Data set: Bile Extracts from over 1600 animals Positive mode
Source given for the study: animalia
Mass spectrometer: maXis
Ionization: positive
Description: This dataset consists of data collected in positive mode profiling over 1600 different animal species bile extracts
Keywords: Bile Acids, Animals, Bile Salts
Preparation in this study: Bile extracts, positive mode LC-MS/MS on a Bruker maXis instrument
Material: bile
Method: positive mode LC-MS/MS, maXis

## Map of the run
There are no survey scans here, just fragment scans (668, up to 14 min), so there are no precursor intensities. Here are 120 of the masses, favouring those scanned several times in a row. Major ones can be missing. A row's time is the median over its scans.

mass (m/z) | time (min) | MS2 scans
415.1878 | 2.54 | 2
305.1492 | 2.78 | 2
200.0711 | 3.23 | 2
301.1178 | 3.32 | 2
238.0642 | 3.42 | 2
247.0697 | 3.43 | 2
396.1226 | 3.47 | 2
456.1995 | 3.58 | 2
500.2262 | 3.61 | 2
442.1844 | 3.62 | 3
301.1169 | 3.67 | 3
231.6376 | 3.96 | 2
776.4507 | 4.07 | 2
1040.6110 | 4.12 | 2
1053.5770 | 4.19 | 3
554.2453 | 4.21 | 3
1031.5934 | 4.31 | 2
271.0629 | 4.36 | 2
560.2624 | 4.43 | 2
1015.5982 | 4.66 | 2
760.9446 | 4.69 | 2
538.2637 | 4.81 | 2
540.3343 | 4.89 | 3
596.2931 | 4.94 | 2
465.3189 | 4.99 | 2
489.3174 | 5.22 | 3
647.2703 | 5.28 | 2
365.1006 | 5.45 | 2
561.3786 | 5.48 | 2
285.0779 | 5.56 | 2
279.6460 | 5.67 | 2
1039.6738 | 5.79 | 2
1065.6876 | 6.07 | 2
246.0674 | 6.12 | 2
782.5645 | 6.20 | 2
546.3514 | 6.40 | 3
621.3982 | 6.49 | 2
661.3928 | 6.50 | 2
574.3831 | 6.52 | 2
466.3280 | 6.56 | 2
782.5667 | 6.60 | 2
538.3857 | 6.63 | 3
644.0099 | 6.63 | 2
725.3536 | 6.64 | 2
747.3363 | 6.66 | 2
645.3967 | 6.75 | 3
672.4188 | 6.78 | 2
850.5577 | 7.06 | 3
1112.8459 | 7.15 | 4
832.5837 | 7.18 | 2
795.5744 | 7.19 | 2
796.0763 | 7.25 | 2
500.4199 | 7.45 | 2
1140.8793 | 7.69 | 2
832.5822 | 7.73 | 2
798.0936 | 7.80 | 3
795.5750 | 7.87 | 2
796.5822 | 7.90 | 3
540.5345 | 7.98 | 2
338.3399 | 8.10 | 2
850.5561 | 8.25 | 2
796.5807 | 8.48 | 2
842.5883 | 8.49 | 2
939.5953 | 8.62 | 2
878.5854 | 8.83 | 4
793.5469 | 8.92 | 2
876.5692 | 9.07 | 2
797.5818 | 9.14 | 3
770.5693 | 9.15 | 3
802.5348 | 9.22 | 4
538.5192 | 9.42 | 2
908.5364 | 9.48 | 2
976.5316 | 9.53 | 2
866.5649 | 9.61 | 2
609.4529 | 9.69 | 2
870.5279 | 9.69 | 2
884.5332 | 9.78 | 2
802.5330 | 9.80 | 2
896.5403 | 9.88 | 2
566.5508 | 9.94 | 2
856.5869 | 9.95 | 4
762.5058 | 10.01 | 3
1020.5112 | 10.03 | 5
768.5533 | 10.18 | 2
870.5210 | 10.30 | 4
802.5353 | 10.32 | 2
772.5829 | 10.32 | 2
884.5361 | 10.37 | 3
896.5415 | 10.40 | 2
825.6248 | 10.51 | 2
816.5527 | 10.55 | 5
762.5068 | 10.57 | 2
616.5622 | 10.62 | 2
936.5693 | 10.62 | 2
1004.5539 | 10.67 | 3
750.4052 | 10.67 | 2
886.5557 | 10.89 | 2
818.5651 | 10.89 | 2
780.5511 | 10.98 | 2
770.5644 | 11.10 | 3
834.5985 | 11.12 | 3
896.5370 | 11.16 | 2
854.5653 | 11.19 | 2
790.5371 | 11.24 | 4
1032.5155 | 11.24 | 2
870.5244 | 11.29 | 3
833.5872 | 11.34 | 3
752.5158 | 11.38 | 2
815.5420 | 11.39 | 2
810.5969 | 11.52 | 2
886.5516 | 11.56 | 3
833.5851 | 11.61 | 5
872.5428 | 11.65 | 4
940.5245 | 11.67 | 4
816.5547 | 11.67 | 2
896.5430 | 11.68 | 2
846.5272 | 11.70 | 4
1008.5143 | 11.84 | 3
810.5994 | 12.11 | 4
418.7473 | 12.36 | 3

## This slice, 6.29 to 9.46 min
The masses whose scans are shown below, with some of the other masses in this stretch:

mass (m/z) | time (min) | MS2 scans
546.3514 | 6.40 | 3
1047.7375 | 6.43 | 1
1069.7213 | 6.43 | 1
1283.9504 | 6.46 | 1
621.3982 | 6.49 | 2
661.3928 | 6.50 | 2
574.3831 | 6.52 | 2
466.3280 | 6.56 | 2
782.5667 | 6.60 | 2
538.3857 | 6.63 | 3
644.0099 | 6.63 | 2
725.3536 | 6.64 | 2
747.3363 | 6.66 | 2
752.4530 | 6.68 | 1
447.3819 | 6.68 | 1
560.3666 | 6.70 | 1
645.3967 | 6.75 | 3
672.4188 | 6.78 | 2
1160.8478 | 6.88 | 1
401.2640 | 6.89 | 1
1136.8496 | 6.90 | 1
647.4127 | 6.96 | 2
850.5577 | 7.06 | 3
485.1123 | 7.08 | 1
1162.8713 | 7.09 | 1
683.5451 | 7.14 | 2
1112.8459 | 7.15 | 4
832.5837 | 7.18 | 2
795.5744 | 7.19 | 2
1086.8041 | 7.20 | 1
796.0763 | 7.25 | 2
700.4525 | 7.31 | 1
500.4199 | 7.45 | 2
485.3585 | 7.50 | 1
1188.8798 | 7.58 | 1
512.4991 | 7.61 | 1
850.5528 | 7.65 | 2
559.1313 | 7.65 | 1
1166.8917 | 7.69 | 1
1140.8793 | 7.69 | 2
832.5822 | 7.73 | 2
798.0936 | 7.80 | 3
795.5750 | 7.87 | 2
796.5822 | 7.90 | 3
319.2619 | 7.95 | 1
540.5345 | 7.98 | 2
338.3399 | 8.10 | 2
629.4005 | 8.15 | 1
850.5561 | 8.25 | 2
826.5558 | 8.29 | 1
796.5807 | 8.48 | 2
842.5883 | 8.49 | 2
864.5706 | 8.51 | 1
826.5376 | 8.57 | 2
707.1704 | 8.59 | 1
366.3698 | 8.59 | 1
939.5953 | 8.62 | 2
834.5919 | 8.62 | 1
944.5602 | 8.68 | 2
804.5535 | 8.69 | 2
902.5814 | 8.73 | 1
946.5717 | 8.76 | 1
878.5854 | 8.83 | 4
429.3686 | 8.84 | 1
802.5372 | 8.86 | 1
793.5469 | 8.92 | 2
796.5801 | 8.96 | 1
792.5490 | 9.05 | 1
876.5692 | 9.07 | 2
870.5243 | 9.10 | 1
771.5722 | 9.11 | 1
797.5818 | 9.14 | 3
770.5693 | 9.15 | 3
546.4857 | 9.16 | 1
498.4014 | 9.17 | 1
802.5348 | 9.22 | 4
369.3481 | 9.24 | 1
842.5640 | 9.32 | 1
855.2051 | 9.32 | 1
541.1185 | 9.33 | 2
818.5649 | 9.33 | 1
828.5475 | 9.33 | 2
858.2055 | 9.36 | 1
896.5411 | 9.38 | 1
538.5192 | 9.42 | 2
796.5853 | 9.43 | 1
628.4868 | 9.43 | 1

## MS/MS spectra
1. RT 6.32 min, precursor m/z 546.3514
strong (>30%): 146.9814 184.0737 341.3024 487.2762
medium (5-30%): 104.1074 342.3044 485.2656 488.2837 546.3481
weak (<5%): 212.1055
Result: Probably LPC 18:0, C26H54NO7P, as [M+Na]+.
Peak assignments:
- 546.3481 precursor
- 487.2762 C23H45NaO7P+ (C3H9N lost)
- 341.3024 C21H41O3+
- 104.1074 C5H14NO+

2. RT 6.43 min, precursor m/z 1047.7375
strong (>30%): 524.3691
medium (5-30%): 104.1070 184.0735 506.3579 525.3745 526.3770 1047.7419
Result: Comes out with scan 1, and the two masses fit one molecule, C26H54NO7P, as [M+Na]+ there and [2M+H]+ here. That would make the ion C52H109N2O14P2+.

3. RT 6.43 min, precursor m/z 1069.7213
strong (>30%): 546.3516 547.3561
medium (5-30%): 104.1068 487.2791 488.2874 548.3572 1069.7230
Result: Elutes with scan 1, and together they fit one molecule, C26H54NO7P, as [M+Na]+ there and [2M+Na]+ here. That would make the ion C52H108N2NaO14P2+.

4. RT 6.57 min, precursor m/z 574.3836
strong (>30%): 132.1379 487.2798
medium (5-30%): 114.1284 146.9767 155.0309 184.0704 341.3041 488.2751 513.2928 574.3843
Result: Ion formula probably C28H58NNaO7P+. Likely class: Glycerophospholipids.
Peak assignments:
- 574.3843 precursor
- 488.2751 C22H44NNaO7P+ (C6H14 lost)
- 487.2798 C23H45NaO7P+ (C5H13N lost)
- 341.3041 C21H41O3+
- 155.0309 C5H8NaO4+
- 132.1379 C7H18NO+
- 114.1284 C7H16N+

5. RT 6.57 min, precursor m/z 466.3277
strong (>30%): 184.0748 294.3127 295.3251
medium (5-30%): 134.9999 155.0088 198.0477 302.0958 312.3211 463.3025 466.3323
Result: Probably LPE O-18:1, C23H48NO6P, as [M+H]+.

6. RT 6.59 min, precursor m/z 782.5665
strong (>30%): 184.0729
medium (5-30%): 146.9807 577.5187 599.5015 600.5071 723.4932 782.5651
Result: Ion formula C42H82NNaO8P+; adduct and structure open. Likely class: Glycerophospholipids.
Peak assignments:
- 782.5651 precursor
- 723.4932 C39H73NaO8P+ (C3H9N lost)

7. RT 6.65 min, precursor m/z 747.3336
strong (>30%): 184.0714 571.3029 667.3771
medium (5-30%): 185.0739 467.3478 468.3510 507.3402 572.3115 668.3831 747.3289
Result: Mass differences fit SO3 to 667.3771, C6H8O6 to 571.3029.

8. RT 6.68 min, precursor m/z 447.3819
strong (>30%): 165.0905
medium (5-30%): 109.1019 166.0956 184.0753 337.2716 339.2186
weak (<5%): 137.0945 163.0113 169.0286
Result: Ion formula probably C29H51O3+. Another ion of the same compound would help confirm this.
Peak assignments:
- 337.2716 C21H37O3+
- 165.0905 C10H13O2+
- 137.0945 C9H13O+
- 109.1019 C8H13+

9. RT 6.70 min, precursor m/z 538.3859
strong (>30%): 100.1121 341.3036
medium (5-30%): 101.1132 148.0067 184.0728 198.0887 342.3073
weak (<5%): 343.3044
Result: Ion C27H57NO7P+, likely [M+H]+ of C27H56NO7P; structure open. Likely class: Glycerophospholipids.
Peak assignments:
- 341.3036 C21H41O3+
- 198.0887 C6H17NO4P+
- 100.1121 C6H14N+

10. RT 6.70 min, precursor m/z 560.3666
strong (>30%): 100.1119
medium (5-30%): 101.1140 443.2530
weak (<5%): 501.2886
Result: Elutes with scan 9, and the two masses fit one molecule, C27H56NO7P, as [M+H]+ there and [M+Na]+ here. The ion is then C27H56NNaO7P+.
Peak assignments:
- 443.2530 C21H41NaO6P+
- 100.1119 C6H14N+

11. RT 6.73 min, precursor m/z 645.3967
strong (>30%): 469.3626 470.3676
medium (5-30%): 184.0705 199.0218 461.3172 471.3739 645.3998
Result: Ion C35H58NaO9+, likely [M+Na]+ of C35H58O9; structure open.
Peak assignments:
- 645.3998 precursor
- 469.3626 C29H50NaO3+

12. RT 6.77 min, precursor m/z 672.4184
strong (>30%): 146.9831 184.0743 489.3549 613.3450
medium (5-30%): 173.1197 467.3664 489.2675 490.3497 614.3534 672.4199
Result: Lipid PC 25:1;O (C33H64NO9P, [M+Na]+); chains and positions are not fixed.
Peak assignments:
- 672.4199 precursor
- 613.3450 C30H55NaO9P+ (C3H9N lost)
- 490.3497 C27H49NNaO5+

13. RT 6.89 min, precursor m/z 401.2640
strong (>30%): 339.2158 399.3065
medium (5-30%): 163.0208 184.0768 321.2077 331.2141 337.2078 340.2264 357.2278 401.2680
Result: Ion formula probably C23H38NaO4+. This scan alone may not settle the call. Much of the strong signal is not assigned to this ion.

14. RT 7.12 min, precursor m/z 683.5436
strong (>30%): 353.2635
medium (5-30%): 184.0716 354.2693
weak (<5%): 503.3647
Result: Ion formula C38H76NaO8+; adduct and structure open.
Peak assignments:
- 353.2635 C19H38NaO4+

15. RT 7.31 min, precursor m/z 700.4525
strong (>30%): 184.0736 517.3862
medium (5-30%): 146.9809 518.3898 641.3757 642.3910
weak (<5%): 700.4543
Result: Ion formula C35H68NNaO9P+; adduct and structure open. Likely class: Glycerophospholipids.
Peak assignments:
- 700.4543 precursor
- 641.3757 C32H59NaO9P+ (C3H9N lost)

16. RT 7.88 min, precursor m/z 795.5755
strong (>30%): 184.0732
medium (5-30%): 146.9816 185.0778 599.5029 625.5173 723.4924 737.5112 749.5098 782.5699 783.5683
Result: Ion formula probably C45H81NO8P+.

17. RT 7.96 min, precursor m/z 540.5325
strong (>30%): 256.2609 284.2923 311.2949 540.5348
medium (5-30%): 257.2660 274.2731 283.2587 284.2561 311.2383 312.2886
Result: Ion formula C34H70NO3+; adduct and structure open.
Peak assignments:
- 540.5348 precursor
- 312.2886 C19H38NO2+
- 311.2949 C20H39O2+
- 284.2923 C18H38NO+
- 284.2561 C17H34NO2+
- 274.2731 C16H36NO2+
- 256.2609 C16H34NO+

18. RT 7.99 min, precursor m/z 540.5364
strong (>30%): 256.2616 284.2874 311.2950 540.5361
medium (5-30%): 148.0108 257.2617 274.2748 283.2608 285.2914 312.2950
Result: Ion formula probably C34H70NO3+. This scan alone may not settle the call.
Peak assignments:
- 540.5361 precursor
- 311.2950 C20H39O2+
- 283.2608 C18H35O2+
- 274.2748 C16H36NO2+
- 256.2616 C16H34NO+

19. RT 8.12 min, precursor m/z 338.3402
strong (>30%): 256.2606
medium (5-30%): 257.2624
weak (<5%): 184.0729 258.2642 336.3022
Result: Ion formula C22H44NO+; adduct and structure open. This scan alone may not settle the call. Much of the strong signal is not assigned to this ion.

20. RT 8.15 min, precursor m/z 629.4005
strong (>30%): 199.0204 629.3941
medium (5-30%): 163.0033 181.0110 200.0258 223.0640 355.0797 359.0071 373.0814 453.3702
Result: Ion C35H58NaO8+, likely [M+Na]+ of C35H58O8; structure open.
Ranked candidates for C35H58O8 [M+Na]+:
- Cc1c(C)c2c(c(C)c1OC1OC(C(=O)O)C(O)C(O)C1O)CCC(C)(CCCC(C)CCCC(C)CCCC(C)C)O2 (in silico): 14%
- other: 86%
Peak assignments:
- 629.3941 precursor
- 453.3702 C29H50NaO2+
- 199.0204 C6H8NaO6+
- 181.0110 C6H6NaO5+

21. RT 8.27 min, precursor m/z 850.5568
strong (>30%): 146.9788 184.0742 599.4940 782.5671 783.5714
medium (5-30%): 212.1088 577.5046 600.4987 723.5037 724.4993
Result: Ion formula probably C45H82NNaO10P+. Another ion of the same compound would help confirm this.
Peak assignments:
- 783.5714 C44H82NO8P+•

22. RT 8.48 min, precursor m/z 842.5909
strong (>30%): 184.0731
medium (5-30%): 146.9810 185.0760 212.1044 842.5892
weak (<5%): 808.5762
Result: Ion C46H85NO10P+, likely [M+H]+ of C46H84NO10P; structure open. Likely class: Glycerophospholipids.
Peak assignments:
- 842.5892 precursor
- 212.1044 C7H19NO4P+

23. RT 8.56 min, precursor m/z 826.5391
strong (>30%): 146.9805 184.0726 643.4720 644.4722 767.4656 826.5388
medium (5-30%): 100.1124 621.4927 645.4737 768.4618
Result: Ion formula probably C46H78NNaO8P+. Another ion of the same compound would help confirm this.
Peak assignments:
- 826.5388 precursor
- 767.4656 C43H69NaO8P+ (C3H9N lost)
- 100.1124 C6H14N+

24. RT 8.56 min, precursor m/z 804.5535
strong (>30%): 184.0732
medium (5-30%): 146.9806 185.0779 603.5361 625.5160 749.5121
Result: Probably PC 38:7, C46H78NO8P, as [M+H]+.
Peak assignments:
- 749.5121 C43H74O8P+ (C3H5N lost)

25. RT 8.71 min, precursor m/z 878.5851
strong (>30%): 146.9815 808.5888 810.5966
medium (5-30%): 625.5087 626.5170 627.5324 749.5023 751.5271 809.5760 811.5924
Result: Ion formula probably C47H86NNaO10P+. Another ion of the same compound would help confirm this.

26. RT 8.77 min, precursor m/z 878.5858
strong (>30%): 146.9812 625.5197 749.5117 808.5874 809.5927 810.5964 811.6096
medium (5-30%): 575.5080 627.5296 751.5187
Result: Ion formula probably C47H86NNaO10P+. Another ion of the same compound would help confirm this.

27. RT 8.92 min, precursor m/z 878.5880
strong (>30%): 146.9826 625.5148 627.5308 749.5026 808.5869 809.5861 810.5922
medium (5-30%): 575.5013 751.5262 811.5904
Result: Ion formula probably C47H86NNaO10P+. Another ion of the same compound would help confirm this.

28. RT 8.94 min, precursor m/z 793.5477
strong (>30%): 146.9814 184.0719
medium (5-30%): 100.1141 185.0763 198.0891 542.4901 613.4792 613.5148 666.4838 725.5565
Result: Ion formula probably C44H78N2O8P+.
Peak assignments:
- 666.4838 C38H69NO6P+
- 542.4901 C36H64NO2+
- 198.0891 C6H17NO4P+

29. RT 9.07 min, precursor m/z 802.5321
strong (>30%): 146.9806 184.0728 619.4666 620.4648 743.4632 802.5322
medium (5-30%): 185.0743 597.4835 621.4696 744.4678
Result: Ion C44H78NNaO8P+, likely [M+Na]+ of C44H78NO8P; structure open.
Peak assignments:
- 802.5322 precursor
- 743.4632 C41H69NaO8P+ (C3H9N lost)

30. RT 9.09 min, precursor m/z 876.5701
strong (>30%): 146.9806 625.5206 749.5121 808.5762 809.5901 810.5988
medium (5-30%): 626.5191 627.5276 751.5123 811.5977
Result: Ion formula probably C47H84NNaO10P+. Another ion of the same compound would help confirm this.
Peak assignments:
- 809.5901 C46H84NO8P+•
- 626.5191 C35H74NNaO4P+

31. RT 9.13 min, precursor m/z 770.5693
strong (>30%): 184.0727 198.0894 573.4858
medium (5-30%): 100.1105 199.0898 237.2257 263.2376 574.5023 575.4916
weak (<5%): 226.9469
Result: Ion formula probably C43H81NO8P+.
Peak assignments:
- 573.4858 C37H65O4+
- 263.2376 C18H31O+

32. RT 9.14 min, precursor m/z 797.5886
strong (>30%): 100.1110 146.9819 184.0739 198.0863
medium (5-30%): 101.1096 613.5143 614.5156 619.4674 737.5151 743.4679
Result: Comes out with scan 29, and together they fit one molecule, C44H78NO8P, as [M+Na]+ there and [M+NH4]+ here. Without that clue: Ion formula probably C45H83NO8P+.

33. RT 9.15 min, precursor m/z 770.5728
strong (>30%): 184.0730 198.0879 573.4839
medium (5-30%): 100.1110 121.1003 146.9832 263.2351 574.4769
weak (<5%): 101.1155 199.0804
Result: Ion formula probably C43H81NO8P+.
Peak assignments:
- 573.4839 C37H65O4+
- 263.2351 C18H31O+
- 198.0879 C6H17NO4P+
- 121.1003 C9H13+
- 100.1110 C6H14N+

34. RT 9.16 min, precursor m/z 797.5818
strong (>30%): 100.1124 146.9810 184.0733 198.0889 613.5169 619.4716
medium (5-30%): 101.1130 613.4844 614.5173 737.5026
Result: Appears at about the same time as scan 29, and together they fit one molecule, C44H78NO8P, as [M+Na]+ there and [M+NH4]+ here. The ion is then C44H82N2O8P+.
Peak assignments:
- 737.5026 C41H72NO8P+•
- 198.0889 C6H17NO4P+
- 100.1124 C6H14N+

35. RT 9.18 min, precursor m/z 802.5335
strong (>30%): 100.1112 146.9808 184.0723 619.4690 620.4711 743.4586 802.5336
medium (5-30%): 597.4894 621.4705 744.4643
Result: Ion C44H78NNaO8P+, likely [M+Na]+ of C44H78NO8P; structure open.
Peak assignments:
- 802.5336 precursor
- 743.4586 C41H69NaO8P+ (C3H9N lost)
- 100.1112 C6H14N+

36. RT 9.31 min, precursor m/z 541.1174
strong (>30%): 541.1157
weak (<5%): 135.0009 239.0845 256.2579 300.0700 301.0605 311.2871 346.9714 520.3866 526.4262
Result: Likely siloxane background ion. This scan alone may not settle the call.

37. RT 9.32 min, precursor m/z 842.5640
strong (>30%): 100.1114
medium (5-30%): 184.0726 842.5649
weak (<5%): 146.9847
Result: Ion formula probably C47H82NNaO8P+.
Peak assignments:
- 842.5649 precursor
- 100.1114 C6H14N+

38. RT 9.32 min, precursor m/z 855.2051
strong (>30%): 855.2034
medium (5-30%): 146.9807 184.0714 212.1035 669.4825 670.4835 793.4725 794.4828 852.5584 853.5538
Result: Likely siloxane background ion. This scan alone may not settle the call.

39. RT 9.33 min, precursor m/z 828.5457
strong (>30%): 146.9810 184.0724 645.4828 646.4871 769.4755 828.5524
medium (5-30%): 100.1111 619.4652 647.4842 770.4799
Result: Ion formula C46H80NNaO8P+; adduct and structure open. Likely class: Glycerophospholipids.
Peak assignments:
- 828.5524 precursor
- 769.4755 C43H71NaO8P+ (C3H9N lost)
- 100.1111 C6H14N+

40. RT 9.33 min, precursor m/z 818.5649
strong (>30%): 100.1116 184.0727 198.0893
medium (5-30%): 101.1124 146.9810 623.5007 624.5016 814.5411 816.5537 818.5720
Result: Ion formula probably C45H82NNaO8P+.
Peak assignments:
- 818.5720 precursor
- 624.5016 C40H66NO4+
- 100.1116 C6H14N+

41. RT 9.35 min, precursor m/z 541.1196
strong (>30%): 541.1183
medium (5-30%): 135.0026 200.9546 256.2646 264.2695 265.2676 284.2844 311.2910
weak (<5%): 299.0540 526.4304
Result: Likely siloxane background ion. This scan alone may not settle the call.

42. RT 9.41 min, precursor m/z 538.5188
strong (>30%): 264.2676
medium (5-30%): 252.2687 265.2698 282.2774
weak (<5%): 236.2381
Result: Lipid: Cer 18:1;O2/16:0 (C34H67NO3, [M+H]+). Double-bond positions are not determined.
Peak assignments:
- 282.2774 C18H36NO+
- 264.2676 C18H34N+
- 252.2687 C17H34N+
- 236.2381 C16H30N+

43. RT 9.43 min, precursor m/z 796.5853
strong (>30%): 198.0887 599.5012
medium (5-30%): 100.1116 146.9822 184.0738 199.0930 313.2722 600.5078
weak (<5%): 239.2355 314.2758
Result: Ion C45H83NO8P+, likely [M+H]+ of C45H82NO8P; structure open. Likely class: Glycerophospholipids.
Ranked candidates for C45H82NO8P [M+H]+:
- CCCCCC=CCC=CCC=CCC=CCCCC(=O)OC(COC(=O)CCCCCCCCCCCCCCC)COP(=O)(O)OCCN(CC)CC (in silico): 10%
- other: 90%
Peak assignments:
- 599.5012 C39H67O4+
- 313.2722 C19H37O3+
- 239.2355 C16H31O+
- 198.0887 C6H17NO4P+
- 100.1116 C6H14N+

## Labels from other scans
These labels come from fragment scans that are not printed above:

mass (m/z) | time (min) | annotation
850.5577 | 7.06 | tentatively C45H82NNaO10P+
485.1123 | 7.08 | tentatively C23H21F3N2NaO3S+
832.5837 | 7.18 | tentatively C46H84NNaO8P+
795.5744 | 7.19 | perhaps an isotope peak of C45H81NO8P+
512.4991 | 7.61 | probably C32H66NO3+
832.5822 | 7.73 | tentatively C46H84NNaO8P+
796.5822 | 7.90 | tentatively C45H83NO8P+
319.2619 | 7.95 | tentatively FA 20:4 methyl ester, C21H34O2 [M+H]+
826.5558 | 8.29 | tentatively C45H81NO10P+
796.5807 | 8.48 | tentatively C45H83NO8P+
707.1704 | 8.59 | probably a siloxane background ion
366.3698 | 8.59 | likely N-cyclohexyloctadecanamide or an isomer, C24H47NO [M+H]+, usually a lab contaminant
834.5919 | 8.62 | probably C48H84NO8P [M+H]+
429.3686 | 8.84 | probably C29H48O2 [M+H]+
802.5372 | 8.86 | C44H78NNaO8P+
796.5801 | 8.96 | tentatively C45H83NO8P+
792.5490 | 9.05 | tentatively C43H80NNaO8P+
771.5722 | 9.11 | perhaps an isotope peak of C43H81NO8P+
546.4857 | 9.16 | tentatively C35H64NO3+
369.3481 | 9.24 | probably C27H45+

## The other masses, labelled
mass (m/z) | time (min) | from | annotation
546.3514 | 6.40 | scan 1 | likely LPC 18:0, C26H54NO7P [M+Na]+
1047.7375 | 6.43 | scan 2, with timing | probably [2M+H]+ of the molecule that gives 546.3514 (likely LPC 18:0)
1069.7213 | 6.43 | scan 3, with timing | probably [2M+Na]+ of the molecule that gives 546.3514 (likely LPC 18:0)
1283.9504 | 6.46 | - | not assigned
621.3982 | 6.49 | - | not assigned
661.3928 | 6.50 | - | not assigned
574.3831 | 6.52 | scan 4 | tentatively C28H58NNaO7P+
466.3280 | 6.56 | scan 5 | likely LPE O-18:1, C23H48NO6P [M+H]+
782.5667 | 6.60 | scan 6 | C42H82NNaO8P+
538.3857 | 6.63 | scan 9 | probably C27H56NO7P [M+H]+
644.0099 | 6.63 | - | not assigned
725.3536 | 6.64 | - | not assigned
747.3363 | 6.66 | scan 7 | not assigned
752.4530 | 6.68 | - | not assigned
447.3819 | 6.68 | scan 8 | tentatively C29H51O3+
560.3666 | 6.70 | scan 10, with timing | probably [M+Na]+ of the molecule that gives 538.3857 (C27H56NO7P)
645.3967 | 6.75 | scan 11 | probably C35H58O9 [M+Na]+
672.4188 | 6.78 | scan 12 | PC 25:1;O, C33H64NO9P [M+Na]+
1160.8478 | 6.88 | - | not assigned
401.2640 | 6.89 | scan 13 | tentatively C23H38NaO4+ (the spectrum may be mixed)
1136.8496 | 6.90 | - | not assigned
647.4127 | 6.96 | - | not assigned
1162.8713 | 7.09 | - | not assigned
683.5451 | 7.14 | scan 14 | C38H76NaO8+
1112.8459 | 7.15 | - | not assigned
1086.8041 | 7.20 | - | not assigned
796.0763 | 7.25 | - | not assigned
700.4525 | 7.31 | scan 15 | C35H68NNaO9P+
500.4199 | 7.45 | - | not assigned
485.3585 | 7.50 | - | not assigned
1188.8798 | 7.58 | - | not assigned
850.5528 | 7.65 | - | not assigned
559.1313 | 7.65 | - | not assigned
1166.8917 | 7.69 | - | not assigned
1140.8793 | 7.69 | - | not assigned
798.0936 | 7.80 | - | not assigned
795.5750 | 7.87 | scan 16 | perhaps an isotope peak of C45H81NO8P+
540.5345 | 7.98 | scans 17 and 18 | C34H70NO3+
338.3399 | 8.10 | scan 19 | probably C22H44NO+ (the spectrum may be mixed)
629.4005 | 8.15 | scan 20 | probably C35H58O8 [M+Na]+
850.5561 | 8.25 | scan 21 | tentatively C45H82NNaO10P+
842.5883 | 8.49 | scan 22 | probably C46H84NO10P [M+H]+
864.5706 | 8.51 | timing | probably [M+Na]+ of the molecule that gives 842.5883 (C46H84NO10P)
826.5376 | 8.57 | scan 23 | tentatively C46H78NNaO8P+
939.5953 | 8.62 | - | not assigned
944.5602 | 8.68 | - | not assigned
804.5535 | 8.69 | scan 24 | likely PC 38:7, C46H78NO8P [M+H]+
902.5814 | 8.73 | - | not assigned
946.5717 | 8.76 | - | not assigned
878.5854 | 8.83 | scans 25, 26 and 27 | tentatively C47H86NNaO10P+
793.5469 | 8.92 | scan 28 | tentatively C44H78N2O8P+
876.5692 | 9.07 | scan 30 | tentatively C47H84NNaO10P+
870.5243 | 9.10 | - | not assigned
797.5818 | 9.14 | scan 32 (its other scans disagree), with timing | probably [M+NH4]+ of the molecule that gives 802.5348 (C44H78NO8P)
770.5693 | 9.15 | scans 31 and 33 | tentatively C43H81NO8P+
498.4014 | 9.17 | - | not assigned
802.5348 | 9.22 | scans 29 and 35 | probably C44H78NO8P [M+Na]+
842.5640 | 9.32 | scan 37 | tentatively C47H82NNaO8P+
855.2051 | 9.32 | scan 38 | probably a siloxane background ion
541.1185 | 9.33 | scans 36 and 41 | probably a siloxane background ion
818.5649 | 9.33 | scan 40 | tentatively C45H82NNaO8P+
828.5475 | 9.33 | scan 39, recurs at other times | C46H80NNaO8P+ (perhaps background, or a peak's tail)
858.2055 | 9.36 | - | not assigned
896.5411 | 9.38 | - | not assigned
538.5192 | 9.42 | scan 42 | Cer 18:1;O2/16:0, C34H67NO3 [M+H]+
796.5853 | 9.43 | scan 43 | probably C45H82NO8P [M+H]+
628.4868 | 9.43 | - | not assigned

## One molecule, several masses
- At 6.40 min, 3 masses probably come from one molecule, likely LPC 18:0 (C26H54NO7P): 546.3514 [M+Na]+, 1047.7375 [2M+H]+ and 1069.7213 [2M+Na]+.
- At 6.63 min, 2 masses probably come from one molecule, C27H56NO7P: 538.3857 [M+H]+ and 560.3666 [M+Na]+.
- At 8.49 min, 2 masses probably come from one molecule, C46H84NO10P: 842.5883 [M+H]+ and 864.5706 [M+Na]+.
- At 9.22 min, 2 masses probably come from one molecule, C44H78NO8P: 802.5348 [M+Na]+ and 797.5818 [M+NH4]+.